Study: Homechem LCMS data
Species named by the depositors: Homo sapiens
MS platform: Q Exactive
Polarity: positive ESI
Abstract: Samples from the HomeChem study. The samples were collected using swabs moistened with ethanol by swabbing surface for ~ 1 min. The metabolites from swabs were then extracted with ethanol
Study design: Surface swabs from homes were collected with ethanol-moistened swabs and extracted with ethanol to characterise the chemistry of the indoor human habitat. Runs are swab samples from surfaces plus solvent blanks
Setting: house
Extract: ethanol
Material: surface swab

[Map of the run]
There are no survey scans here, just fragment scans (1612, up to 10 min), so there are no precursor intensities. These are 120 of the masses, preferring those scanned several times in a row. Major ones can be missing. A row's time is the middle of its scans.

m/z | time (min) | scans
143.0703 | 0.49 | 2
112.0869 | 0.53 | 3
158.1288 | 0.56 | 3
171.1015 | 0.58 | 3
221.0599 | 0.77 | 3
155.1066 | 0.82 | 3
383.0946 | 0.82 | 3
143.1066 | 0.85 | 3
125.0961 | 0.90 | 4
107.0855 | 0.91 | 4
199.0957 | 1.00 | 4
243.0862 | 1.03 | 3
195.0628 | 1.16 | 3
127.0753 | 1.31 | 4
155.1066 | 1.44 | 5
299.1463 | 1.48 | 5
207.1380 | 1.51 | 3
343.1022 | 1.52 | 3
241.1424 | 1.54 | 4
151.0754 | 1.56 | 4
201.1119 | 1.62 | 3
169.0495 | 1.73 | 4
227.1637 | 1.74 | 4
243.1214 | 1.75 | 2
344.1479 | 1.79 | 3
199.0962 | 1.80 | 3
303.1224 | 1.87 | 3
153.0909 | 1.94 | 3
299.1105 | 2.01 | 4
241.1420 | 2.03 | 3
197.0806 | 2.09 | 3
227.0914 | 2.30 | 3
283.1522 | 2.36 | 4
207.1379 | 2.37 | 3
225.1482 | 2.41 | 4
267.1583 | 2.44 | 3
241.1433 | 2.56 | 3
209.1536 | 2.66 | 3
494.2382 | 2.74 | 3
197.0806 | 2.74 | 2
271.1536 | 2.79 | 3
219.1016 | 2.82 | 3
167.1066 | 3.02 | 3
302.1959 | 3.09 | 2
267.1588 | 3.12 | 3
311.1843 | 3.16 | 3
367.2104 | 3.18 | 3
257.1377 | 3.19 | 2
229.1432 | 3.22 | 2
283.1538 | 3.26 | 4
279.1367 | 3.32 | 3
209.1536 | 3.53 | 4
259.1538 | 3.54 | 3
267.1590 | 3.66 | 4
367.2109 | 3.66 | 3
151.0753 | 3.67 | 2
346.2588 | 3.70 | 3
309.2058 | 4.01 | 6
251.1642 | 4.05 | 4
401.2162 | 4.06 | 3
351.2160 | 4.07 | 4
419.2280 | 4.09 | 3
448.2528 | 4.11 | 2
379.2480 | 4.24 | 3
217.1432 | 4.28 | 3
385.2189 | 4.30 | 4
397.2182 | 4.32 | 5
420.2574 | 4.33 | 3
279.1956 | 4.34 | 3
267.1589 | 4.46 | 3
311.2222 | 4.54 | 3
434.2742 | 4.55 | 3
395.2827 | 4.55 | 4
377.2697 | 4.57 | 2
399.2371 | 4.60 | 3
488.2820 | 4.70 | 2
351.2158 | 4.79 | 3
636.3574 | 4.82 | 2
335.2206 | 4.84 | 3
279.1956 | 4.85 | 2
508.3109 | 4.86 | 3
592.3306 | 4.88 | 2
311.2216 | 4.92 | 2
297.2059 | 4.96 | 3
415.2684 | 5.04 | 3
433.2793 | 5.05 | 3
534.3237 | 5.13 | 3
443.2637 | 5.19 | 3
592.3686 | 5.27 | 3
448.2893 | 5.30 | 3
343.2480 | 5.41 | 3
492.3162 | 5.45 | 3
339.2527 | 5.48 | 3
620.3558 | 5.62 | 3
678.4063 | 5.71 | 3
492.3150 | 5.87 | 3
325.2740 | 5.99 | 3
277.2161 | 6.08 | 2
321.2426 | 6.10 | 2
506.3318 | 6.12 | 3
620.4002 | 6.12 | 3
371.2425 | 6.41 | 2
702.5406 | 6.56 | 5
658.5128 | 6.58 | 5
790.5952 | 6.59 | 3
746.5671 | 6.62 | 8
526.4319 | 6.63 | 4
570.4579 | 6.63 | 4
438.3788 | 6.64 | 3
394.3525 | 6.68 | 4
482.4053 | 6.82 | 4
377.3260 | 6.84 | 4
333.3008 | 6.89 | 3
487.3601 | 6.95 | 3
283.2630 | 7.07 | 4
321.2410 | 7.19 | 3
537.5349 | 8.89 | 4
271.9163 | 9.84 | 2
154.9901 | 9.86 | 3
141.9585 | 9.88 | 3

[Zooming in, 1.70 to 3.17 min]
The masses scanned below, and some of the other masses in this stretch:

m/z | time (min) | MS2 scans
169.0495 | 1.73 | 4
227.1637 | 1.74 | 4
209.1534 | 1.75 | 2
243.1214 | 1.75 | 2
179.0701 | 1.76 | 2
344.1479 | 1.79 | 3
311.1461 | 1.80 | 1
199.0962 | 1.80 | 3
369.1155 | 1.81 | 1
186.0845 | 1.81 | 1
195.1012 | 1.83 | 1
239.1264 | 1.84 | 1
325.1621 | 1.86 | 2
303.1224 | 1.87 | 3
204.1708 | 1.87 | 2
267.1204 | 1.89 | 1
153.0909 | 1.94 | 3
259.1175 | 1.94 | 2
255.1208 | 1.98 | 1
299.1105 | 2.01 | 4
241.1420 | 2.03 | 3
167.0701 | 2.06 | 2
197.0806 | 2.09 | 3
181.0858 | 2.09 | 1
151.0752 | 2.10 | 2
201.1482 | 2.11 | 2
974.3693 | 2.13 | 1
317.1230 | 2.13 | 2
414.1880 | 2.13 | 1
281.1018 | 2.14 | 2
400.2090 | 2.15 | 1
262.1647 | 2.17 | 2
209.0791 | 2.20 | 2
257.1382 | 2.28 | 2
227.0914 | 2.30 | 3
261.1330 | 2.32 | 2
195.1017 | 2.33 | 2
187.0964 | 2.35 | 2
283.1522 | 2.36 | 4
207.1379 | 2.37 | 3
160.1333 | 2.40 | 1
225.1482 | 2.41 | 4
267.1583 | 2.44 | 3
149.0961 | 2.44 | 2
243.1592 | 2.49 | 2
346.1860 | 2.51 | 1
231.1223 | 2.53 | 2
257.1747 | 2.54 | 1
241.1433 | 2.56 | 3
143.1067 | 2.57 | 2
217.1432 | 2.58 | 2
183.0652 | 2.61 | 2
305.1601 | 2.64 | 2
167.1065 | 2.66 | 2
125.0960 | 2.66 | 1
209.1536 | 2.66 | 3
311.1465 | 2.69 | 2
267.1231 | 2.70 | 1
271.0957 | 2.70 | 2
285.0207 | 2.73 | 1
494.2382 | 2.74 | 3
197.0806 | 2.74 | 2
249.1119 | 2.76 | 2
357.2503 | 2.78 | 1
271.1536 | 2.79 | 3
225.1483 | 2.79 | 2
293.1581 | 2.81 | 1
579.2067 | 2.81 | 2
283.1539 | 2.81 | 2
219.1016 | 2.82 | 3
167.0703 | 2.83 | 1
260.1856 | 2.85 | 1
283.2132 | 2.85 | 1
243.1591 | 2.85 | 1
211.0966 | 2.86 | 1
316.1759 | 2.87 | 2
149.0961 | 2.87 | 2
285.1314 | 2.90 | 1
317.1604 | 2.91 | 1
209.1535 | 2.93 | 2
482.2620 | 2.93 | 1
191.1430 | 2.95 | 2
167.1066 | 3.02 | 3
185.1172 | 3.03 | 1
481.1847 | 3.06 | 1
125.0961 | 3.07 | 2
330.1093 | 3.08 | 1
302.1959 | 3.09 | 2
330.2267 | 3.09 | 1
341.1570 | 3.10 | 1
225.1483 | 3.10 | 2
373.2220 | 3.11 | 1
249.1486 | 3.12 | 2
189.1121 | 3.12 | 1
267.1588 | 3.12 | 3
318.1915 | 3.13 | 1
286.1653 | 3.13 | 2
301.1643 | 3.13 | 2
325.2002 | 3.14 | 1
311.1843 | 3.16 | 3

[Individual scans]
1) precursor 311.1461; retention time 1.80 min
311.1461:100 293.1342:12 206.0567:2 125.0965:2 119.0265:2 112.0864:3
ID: Ion formula probably C14H24NaO6+. This scan alone may not settle the call.

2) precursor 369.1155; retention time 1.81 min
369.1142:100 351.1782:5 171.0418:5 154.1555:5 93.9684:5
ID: Ion formula probably C15H22NaO9+. This scan alone may not settle the call.

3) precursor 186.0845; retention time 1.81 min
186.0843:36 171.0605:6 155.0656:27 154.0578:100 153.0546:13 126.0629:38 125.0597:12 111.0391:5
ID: Ion formula probably C9H13O4+. What was isolated is the M+1 isotope of that ion.

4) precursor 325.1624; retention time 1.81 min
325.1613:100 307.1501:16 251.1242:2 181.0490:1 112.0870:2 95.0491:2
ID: Ion formula probably C15H26NaO6+.

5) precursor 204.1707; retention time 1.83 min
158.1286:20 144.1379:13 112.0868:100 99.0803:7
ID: Ion formula probably C9H22N3O2+. (p = 0.83).
Ranked candidates for C9H21N3O2 [M+H]+: 2-(4,4-diethoxybutyl)guanidine, CCOC(CCCN=C(N)N)OCC 42%; none of these 58%
Peaks: 99.0803 C6H11O+ loss of C3H11N3O; 112.0868 C5H10N3+; 144.1379 C8H18NO+ loss of CH4N2O; 158.1286 C7H16N3O+ loss of C2H6O

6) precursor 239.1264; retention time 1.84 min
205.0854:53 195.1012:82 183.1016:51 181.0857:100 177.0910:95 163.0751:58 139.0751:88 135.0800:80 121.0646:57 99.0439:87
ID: Ion C13H19O4+, likely [M+H]+ of C13H18O4; structure open. (p = 0.70).
Peaks: 99.0439 C5H7O2+ loss of C8H12O2; 121.0646 C8H9O+ loss of C5H10O3; 139.0751 C8H11O2+ loss of C5H8O2; 163.0751 C10H11O2+ loss of C3H8O2; 177.0910 C11H13O2+ loss of C2H6O2; 181.0857 C10H13O3+ loss of C3H6O; 183.1016 C10H15O3+ loss of C3H4O; 195.1012 C11H15O3+ loss of C2H4O; 205.0854 C12H13O3+

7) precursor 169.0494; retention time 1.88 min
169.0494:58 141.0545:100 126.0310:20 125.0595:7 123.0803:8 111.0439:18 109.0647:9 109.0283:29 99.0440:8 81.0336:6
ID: Ion C8H9O4+, likely [M+H]+ of C8H8O4; structure open. (p = 0.83).
Peaks: 81.0336 C5H5O+ loss of C3H4O3; 99.0440 C5H7O2+ loss of C3H2O2; 109.0283 C6H5O2+ loss of C2H4O2; 111.0439 C6H7O2+ loss of C2H2O2; 125.0595 C7H9O2+ loss of CO2; 126.0310 C6H6O3+•; 141.0545 C7H9O3+ loss of CO; 169.0494 C8H9O4+ (precursor)

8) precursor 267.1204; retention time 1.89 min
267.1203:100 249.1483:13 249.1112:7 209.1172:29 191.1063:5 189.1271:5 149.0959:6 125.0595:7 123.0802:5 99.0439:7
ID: Ion C12H20NaO5+, likely [M+Na]+ of C12H20O5; structure open. (p = 0.86).
Peaks: 99.0439 C5H7O2+ loss of C7H13NaO3; 125.0595 C7H9O2+ loss of C5H11NaO3; 149.0959 C10H13O+; 191.1063 C12H15O2+; 209.1172 C12H17O3+; 267.1203 C12H20NaO5+ (precursor)

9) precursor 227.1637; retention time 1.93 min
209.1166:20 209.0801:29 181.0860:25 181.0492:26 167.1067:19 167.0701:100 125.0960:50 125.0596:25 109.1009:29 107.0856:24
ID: Ion C13H23O3+, likely [M+H]+ of C13H22O3; structure open. This scan alone may not settle the call. (p = 0.90).
Peaks: 107.0856 C8H11+ loss of C5H12O3; 109.1009 C8H13+ loss of C5H10O3; 125.0596 C7H9O2+ loss of C6H14O; 167.1067 C10H15O2+ loss of C3H8O

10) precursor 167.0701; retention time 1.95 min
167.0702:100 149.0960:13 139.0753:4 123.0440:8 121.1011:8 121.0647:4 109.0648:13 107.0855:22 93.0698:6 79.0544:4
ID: Ion C9H11O3+, likely [M+H]+ of C9H10O3; structure open. (p = 0.84).
Peaks: 79.0544 C6H7+ loss of C3H4O3; 93.0698 C7H9+ loss of C2H2O3; 109.0648 C7H9O+ loss of C2H2O2; 121.0647 C8H9O+ loss of CH2O2; 123.0440 C7H7O2+ loss of C2H4O; 139.0753 C8H11O2+ loss of CO; 167.0702 C9H11O3+ (precursor)

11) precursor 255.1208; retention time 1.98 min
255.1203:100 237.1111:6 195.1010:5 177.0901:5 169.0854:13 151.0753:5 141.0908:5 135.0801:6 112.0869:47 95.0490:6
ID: Ion formula probably C11H20NaO5+. This scan alone may not settle the call.

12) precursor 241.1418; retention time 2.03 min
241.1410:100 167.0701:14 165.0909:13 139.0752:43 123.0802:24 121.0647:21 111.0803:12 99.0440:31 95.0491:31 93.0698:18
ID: Fragments with one fitting formula: 121.0647 C8H9O+, 111.0803 C7H11O+, 99.0440 C5H7O2+, 95.0491 C6H7O+, 93.0698 C7H9+. No confident formula. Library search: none.

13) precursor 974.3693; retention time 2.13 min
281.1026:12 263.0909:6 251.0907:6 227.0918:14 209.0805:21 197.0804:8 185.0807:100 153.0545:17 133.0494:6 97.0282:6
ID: Ion formula probably C40H64NO26+. (p = 0.67).
Peaks: 97.0282 C5H5O2+; 133.0494 C5H9O4+; 153.0545 C8H9O3+; 185.0807 C9H13O4+; 197.0804 C10H13O4+; 209.0805 C11H13O4+; 227.0918 C11H15O5+; 251.0907 C13H15O5+; 263.0909 C14H15O5+; 281.1026 C14H17O6+

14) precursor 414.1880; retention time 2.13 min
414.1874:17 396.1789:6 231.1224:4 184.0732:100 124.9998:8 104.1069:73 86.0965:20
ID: Tentatively the lipid LPC 8:1;O2 (C16H32NO9P, [M+H]+). (p = 0.68).
Peaks: 86.0965 C5H12N+; 104.1069 C5H14NO+; 124.9998 C2H6O4P+; 184.0732 C5H15NO4P+; 231.1224 C11H19O5+ loss of C5H14NO4P; 396.1789 C16H31NO8P+ loss of H2O; 414.1874 C16H33NO9P+ (precursor)

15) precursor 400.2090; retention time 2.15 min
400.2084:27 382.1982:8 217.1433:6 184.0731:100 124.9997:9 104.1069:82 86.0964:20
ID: Tentatively the lipid LPC 8:0;O (C16H34NO8P, [M+H]+). (p = 0.62).
Peaks: 86.0964 C5H12N+; 104.1069 C5H14NO+; 124.9997 C2H6O4P+; 184.0731 C5H15NO4P+; 217.1433 C11H21O4+ loss of C5H14NO4P; 382.1982 C16H33NO7P+ loss of H2O; 400.2084 C16H35NO8P+ (precursor)

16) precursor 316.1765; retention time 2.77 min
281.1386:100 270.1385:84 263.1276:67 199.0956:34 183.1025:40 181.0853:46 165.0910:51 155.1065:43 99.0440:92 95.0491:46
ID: Ion C15H26NO6+, likely [M+NH4]+ of C15H22O6; structure open. This scan alone may not settle the call. (p = 0.75).
Peaks: 95.0491 C6H7O+; 99.0440 C5H7O2+; 155.1065 C9H15O2+ loss of C6H11NO4; 165.0910 C10H13O2+ loss of C5H13NO4; 181.0853 C10H13O3+ loss of C5H13NO3; 199.0956 C10H15O4+ loss of C5H11NO2; 263.1276 C15H19O4+ loss of 2 H2O + NH3; 281.1386 C15H21O5+ loss of H2O + NH3

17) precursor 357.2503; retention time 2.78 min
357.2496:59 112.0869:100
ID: Fragments with one fitting formula: 112.0869 C5H10N3+. Candidate ion formulas, none certain: C17H33N4O4+, score 0.08. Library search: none.

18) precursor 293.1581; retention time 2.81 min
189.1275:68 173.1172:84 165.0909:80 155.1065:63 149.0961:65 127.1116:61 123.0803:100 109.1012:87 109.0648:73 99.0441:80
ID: Tentatively the lipid MG 10:1;O3 (C13H24O7, [M+H]+). This scan alone may not settle the call. (p = 0.64).
Peaks: 99.0441 C5H7O2+ loss of C8H18O5; 109.0648 C7H9O+; 109.1012 C8H13+ loss of C5H12O7; 127.1116 C8H15O+ loss of C5H10O6; 149.0961 C10H13O+; 155.1065 C9H15O2+ loss of C4H10O5; 165.0909 C10H13O2+; 173.1172 C9H17O3+ loss of C4H8O4

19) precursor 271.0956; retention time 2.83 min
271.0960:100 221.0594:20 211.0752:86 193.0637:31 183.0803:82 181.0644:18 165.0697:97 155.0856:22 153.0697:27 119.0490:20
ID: Tentatively COc1cc(C=Cc2ccc(O)c(C=O)c2)ccc1O or a related isomer (C16H14O4, [M+H]+). (p = 0.50). Class: Stilbenes.
Ranked candidates for C16H14O4 [M+H]+: COc1cc(C=Cc2ccc(O)c(C=O)c2)ccc1O 12%; COc1cc(C=Cc2ccc(O)cc2)cc(C=O)c1O (in silico) 5%; none of these 83%
Peaks: 119.0490 C8H7O+ loss of C8H8O3; 153.0697 C12H9+ loss of C4H6O4; 155.0856 C12H11+ loss of C4H4O4; 165.0697 C13H9+ loss of C3H6O4; 181.0644 C13H9O+ loss of C3H6O3; 183.0803 C13H11O+ loss of C3H4O3; 193.0637 C14H9O+ loss of C2H6O3; 211.0752 C14H11O2+ loss of C2H4O2; 221.0594 C15H9O2+; 271.0960 C16H15O4+ (precursor)

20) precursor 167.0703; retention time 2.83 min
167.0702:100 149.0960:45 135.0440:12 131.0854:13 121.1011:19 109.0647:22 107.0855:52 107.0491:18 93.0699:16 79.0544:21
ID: Ion C9H11O3+, likely [M+H]+ of C9H10O3; structure open. (p = 0.83).
Peaks: 79.0544 C6H7+ loss of C3H4O3; 93.0699 C7H9+ loss of C2H2O3; 107.0491 C7H7O+ loss of C2H4O2; 109.0647 C7H9O+ loss of C2H2O2; 135.0440 C8H7O2+ loss of CH4O; 167.0702 C9H11O3+ (precursor)

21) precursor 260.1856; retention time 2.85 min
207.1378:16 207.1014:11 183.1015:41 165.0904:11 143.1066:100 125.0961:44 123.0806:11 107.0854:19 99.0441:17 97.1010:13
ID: Ion C13H26NO4+, likely [M+NH4]+ of C13H22O4; structure open. (p = 0.88).
Peaks: 97.1010 C7H13+ loss of C6H13NO4; 99.0441 C5H7O2+ loss of C8H19NO2; 107.0854 C8H11+; 143.1066 C8H15O2+ loss of C5H11NO2; 165.0904 C10H13O2+; 183.1015 C10H15O3+; 207.1378 C13H19O2+ loss of 2 H2O + NH3

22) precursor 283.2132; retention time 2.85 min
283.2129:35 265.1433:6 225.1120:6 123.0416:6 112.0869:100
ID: Fragments with one fitting formula: 112.0869 C5H10N3+. Candidate ion formulas, none certain: C14H27N4O2+, score 0.53. If right, neutral C14H26N4O2, [M+H]+. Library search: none.

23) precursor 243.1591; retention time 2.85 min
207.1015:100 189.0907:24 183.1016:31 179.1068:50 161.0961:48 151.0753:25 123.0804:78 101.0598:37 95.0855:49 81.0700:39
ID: Elutes with scan 21, and together they fit one molecule, C13H22O4, as [M+NH4]+ there and [M+H]+ here. The ion is then C13H23O4+.
Peaks: 81.0700 C6H9+ loss of C7H14O4; 95.0855 C7H11+ loss of C6H12O4; 101.0598 C5H9O2+ loss of C8H14O2; 161.0961 C11H13O+; 179.1068 C11H15O2+; 183.1016 C10H15O3+ loss of C3H8O

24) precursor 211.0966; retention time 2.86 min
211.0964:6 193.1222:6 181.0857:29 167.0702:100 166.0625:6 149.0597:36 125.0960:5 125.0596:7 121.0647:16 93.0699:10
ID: Ion formula C11H15O4+; adduct and structure open. This scan alone may not settle the call. (p = 0.98).
Peaks: 93.0699 C7H9+ loss of C4H6O4; 121.0647 C8H9O+ loss of C3H6O3; 125.0596 C7H9O2+ loss of C4H6O2; 149.0597 C9H9O2+ loss of C2H6O2; 167.0702 C9H11O3+ loss of C2H4O; 181.0857 C10H13O3+ loss of CH2O; 211.0964 C11H15O4+ (precursor)

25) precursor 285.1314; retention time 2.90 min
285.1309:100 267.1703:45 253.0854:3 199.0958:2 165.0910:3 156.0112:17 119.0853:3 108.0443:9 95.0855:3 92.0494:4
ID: Fragments with one fitting formula: 119.0853 C9H11+, 108.0443 C6H6NO+, 95.0855 C7H11+, 92.0494 C6H6N+. No confident formula. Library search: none.

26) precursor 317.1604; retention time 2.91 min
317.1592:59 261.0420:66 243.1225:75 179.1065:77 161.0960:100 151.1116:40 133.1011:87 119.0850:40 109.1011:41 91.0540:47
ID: Ion formula probably C15H25O7+. (p = 0.63).
Peaks: 91.0540 C7H7+; 109.1011 C8H13+; 119.0850 C9H11+ loss of C6H14O7; 151.1116 C10H15O+ loss of C5H10O6; 161.0960 C11H13O+; 179.1065 C11H15O2+ loss of C4H10O5; 243.1225 C12H19O5+ loss of C3H6O2; 317.1592 C15H25O7+ (precursor)

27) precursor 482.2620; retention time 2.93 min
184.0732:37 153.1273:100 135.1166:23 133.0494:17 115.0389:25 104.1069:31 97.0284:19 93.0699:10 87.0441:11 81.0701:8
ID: Fragments with one fitting formula: 153.1273 C10H17O+, 135.1166 C10H15+, 115.0389 C5H7O3+, 104.1069 C5H14NO+, 97.0284 C5H5O2+, 93.0699 C7H9+, 87.0441 C4H7O2+, 81.0701 C6H9+. No confident formula. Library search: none.

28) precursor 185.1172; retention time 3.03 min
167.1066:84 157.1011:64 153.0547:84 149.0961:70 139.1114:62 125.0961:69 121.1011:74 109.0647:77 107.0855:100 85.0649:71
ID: Ion C10H17O3+, likely [M+H]+ of C10H16O3; structure open. (p = 0.80).
Peaks: 85.0649 C5H9O+ loss of C5H8O2; 107.0855 C8H11+ loss of C2H6O3; 109.0647 C7H9O+ loss of C3H8O2; 139.1114 C9H15O+ loss of CH2O2; 149.0961 C10H13O+ loss of 2 H2O; 167.1066 C10H15O2+ loss of H2O

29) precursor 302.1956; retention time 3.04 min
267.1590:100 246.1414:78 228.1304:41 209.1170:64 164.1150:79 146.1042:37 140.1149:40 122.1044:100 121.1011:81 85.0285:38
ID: Ion formula probably C15H28NO5+. (p = 0.61).
Peaks: 85.0285 C4H5O2+; 209.1170 C12H17O3+; 267.1590 C15H23O4+ loss of H2O + NH3

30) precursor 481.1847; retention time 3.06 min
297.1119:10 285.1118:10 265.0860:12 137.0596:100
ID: Ion formula probably C27H29O8+. (p = 0.86).
Peaks: 137.0596 C8H9O2+; 265.0860 C17H13O3+; 285.1118 C17H17O4+ loss of C10H12O4; 297.1119 C18H17O4+ loss of C9H12O4

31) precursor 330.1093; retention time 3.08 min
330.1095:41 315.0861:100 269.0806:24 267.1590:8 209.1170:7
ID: Reads as metal adduct ion. (p = 0.59)

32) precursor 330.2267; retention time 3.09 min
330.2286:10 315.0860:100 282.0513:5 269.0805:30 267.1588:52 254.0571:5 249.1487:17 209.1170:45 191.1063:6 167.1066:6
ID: Ion formula probably C17H32NO5+. This scan alone may not settle the call. Some main peaks are unassigned, so the spectrum may be mixed.

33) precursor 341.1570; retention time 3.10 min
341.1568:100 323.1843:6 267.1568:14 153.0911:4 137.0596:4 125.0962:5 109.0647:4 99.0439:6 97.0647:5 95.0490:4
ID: Ion formula probably C15H26NaO7+. Another ion of the same compound would help confirm this. (p = 0.87).
Peaks: 95.0490 C6H7O+; 97.0647 C6H9O+; 99.0439 C5H7O2+; 109.0647 C7H9O+; 137.0596 C8H9O2+; 153.0911 C9H13O2+ loss of C6H13NaO5; 267.1568 C13H24NaO4+ loss of C2H2O3; 341.1568 C15H26NaO7+ (precursor)

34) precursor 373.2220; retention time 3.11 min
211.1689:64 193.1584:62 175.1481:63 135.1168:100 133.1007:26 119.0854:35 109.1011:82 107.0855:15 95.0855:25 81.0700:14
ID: Ion C19H33O7+, likely [M+H]+ of C19H32O7; structure open. (p = 0.95). Class: Fatty Acyls.
Ranked candidates for C19H32O7 [M+H]+: CC1=CC(=O)CC(C)(C)C1CCC(C)OC1OC(CO)C(O)C(O)C1O 12%; none of these 88%
Peaks: 81.0700 C6H9+; 95.0855 C7H11+; 107.0855 C8H11+; 109.1011 C8H13+; 119.0854 C9H11+; 135.1168 C10H15+; 175.1481 C13H19+ loss of C6H14O7; 193.1584 C13H21O+ loss of C6H12O6; 211.1689 C13H23O2+ loss of C6H10O5

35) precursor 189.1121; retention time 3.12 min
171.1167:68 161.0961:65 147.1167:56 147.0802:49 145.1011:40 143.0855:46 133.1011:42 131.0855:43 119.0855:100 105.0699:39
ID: Ion C9H17O4+, likely [M+H]+ of C9H16O4; structure open.

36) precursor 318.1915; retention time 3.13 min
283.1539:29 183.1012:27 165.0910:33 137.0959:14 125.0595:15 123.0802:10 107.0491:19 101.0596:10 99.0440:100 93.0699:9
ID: Ion C15H28NO6+, likely [M+NH4]+ of C15H24O6; structure open. (p = 0.90).
Peaks: 93.0699 C7H9+; 99.0440 C5H7O2+; 101.0596 C5H9O2+; 107.0491 C7H7O+; 125.0595 C7H9O2+ loss of C8H19NO4; 137.0959 C9H13O+ loss of C6H15NO5; 165.0910 C10H13O2+; 183.1012 C10H15O3+ loss of C5H13NO3; 283.1539 C15H23O5+ loss of H2O + NH3

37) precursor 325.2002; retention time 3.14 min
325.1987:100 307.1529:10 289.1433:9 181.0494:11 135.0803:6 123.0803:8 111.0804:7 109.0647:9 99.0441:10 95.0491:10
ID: Fragments with one fitting formula: 111.0804 C7H11O+, 109.0647 C7H9O+, 99.0441 C5H7O2+, 95.0491 C6H7O+. No confident formula. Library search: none.

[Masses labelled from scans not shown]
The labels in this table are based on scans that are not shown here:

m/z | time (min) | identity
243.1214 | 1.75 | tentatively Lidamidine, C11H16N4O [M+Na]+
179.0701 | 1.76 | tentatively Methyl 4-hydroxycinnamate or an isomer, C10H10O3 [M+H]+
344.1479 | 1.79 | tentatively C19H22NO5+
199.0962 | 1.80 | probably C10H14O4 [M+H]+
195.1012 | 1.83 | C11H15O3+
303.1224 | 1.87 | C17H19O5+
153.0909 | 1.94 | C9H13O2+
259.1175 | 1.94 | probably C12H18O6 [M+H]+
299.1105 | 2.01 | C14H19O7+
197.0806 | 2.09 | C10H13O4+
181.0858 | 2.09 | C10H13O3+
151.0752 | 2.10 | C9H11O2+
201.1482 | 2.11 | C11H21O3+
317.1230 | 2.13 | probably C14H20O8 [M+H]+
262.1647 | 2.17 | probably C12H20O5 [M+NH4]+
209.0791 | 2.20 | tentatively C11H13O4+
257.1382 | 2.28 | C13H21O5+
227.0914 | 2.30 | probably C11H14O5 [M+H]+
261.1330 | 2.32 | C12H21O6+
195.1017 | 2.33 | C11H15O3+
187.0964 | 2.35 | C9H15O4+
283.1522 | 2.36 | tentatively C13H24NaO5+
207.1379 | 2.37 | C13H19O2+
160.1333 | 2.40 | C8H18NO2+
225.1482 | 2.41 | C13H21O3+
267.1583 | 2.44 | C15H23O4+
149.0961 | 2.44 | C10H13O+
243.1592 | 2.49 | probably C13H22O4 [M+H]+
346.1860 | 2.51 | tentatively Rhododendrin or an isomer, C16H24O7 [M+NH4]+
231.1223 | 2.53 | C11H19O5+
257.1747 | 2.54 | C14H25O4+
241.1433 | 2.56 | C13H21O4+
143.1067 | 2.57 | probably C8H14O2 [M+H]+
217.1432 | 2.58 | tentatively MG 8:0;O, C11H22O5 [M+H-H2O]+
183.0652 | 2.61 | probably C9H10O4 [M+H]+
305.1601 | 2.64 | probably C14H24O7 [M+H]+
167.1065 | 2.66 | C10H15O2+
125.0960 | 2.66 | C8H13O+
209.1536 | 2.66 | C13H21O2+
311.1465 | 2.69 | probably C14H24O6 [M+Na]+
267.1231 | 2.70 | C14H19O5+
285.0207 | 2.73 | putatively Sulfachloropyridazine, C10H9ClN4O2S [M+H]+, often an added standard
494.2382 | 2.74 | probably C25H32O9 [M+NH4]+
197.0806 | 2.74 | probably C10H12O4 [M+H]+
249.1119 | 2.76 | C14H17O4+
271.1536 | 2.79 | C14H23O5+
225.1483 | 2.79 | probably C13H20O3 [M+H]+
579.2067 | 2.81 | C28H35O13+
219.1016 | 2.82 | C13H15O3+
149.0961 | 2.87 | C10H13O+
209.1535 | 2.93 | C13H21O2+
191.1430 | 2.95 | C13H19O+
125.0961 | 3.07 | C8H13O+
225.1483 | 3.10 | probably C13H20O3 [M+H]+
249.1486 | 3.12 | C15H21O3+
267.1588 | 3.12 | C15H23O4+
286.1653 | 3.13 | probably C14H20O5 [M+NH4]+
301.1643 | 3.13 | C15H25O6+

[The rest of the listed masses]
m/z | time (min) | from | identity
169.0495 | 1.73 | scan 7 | probably C8H8O4 [M+H]+
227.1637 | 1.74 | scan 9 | probably C13H22O3 [M+H]+
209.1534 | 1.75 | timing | probably [M+H-H2O]+ of the molecule that gives 227.1637 (C13H22O3)
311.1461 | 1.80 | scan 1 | tentatively C14H24NaO6+
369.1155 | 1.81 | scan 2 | tentatively C15H22NaO9+
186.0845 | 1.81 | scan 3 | perhaps an isotope peak of C9H13O4+
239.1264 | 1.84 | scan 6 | probably C13H18O4 [M+H]+
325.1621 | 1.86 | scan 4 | tentatively C15H26NaO6+
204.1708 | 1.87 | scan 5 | tentatively C9H22N3O2+
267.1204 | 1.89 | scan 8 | probably C12H20O5 [M+Na]+
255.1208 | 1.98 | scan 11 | tentatively C11H20NaO5+
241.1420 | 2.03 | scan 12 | not assigned
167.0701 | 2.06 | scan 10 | probably C9H10O3 [M+H]+
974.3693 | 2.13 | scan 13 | tentatively C40H64NO26+
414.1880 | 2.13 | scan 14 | tentatively LPC 8:1;O2, C16H32NO9P [M+H]+
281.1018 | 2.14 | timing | probably [M+H-2H2O]+ of the molecule that gives 317.1230 (C14H20O8)
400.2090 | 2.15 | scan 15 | tentatively LPC 8:0;O, C16H34NO8P [M+H]+
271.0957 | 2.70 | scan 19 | tentatively COc1cc(C=Cc2ccc(O)c(C=O)c2)ccc1O or an isomer, C16H14O4 [M+H]+
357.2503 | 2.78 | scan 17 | not assigned
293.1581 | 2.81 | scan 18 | tentatively MG 10:1;O3, C13H24O7 [M+H]+
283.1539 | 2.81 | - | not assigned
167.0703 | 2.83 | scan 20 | probably C9H10O3 [M+H]+
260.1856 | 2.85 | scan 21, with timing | probably [M+NH4]+ of the molecule that gives 243.1591 (C13H22O4)
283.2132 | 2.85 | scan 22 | not assigned
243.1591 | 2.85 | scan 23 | probably C13H22O4 [M+H]+
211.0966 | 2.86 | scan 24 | probably C11H15O4+
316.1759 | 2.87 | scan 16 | probably C15H22O6 [M+NH4]+
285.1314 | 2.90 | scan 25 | not assigned
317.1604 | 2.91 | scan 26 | tentatively C15H25O7+
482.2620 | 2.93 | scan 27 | not assigned
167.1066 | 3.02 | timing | probably [M+H-H2O]+ of the molecule that gives 185.1172 (C10H16O3)
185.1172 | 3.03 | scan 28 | probably C10H16O3 [M+H]+
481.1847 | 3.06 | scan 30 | tentatively C27H29O8+
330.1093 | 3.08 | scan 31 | probably a metal adduct ion
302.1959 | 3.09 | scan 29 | tentatively C15H28NO5+
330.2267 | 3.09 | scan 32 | tentatively C17H32NO5+ (the spectrum may be mixed)
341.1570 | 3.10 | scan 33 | tentatively C15H26NaO7+
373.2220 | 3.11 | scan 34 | probably C19H32O7 [M+H]+
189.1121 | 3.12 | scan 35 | probably C9H16O4 [M+H]+
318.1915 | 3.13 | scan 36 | probably C15H24O6 [M+NH4]+
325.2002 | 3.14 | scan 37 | not assigned
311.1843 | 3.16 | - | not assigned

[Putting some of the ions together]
- At 1.74 min, 2 masses probably come from one molecule, C13H22O3: 227.1637 [M+H]+ and 209.1534 [M+H-H2O]+.
- At 2.13 min, 2 masses probably come from one molecule, C14H20O8: 317.1230 [M+H]+ and 281.1018 [M+H-2H2O]+.
- At 2.85 min, 2 masses probably come from one molecule, C13H22O4: 243.1591 [M+H]+ and 260.1856 [M+NH4]+.
- At 3.03 min, 2 masses probably come from one molecule, C10H16O3: 185.1172 [M+H]+ and 167.1066 [M+H-H2O]+.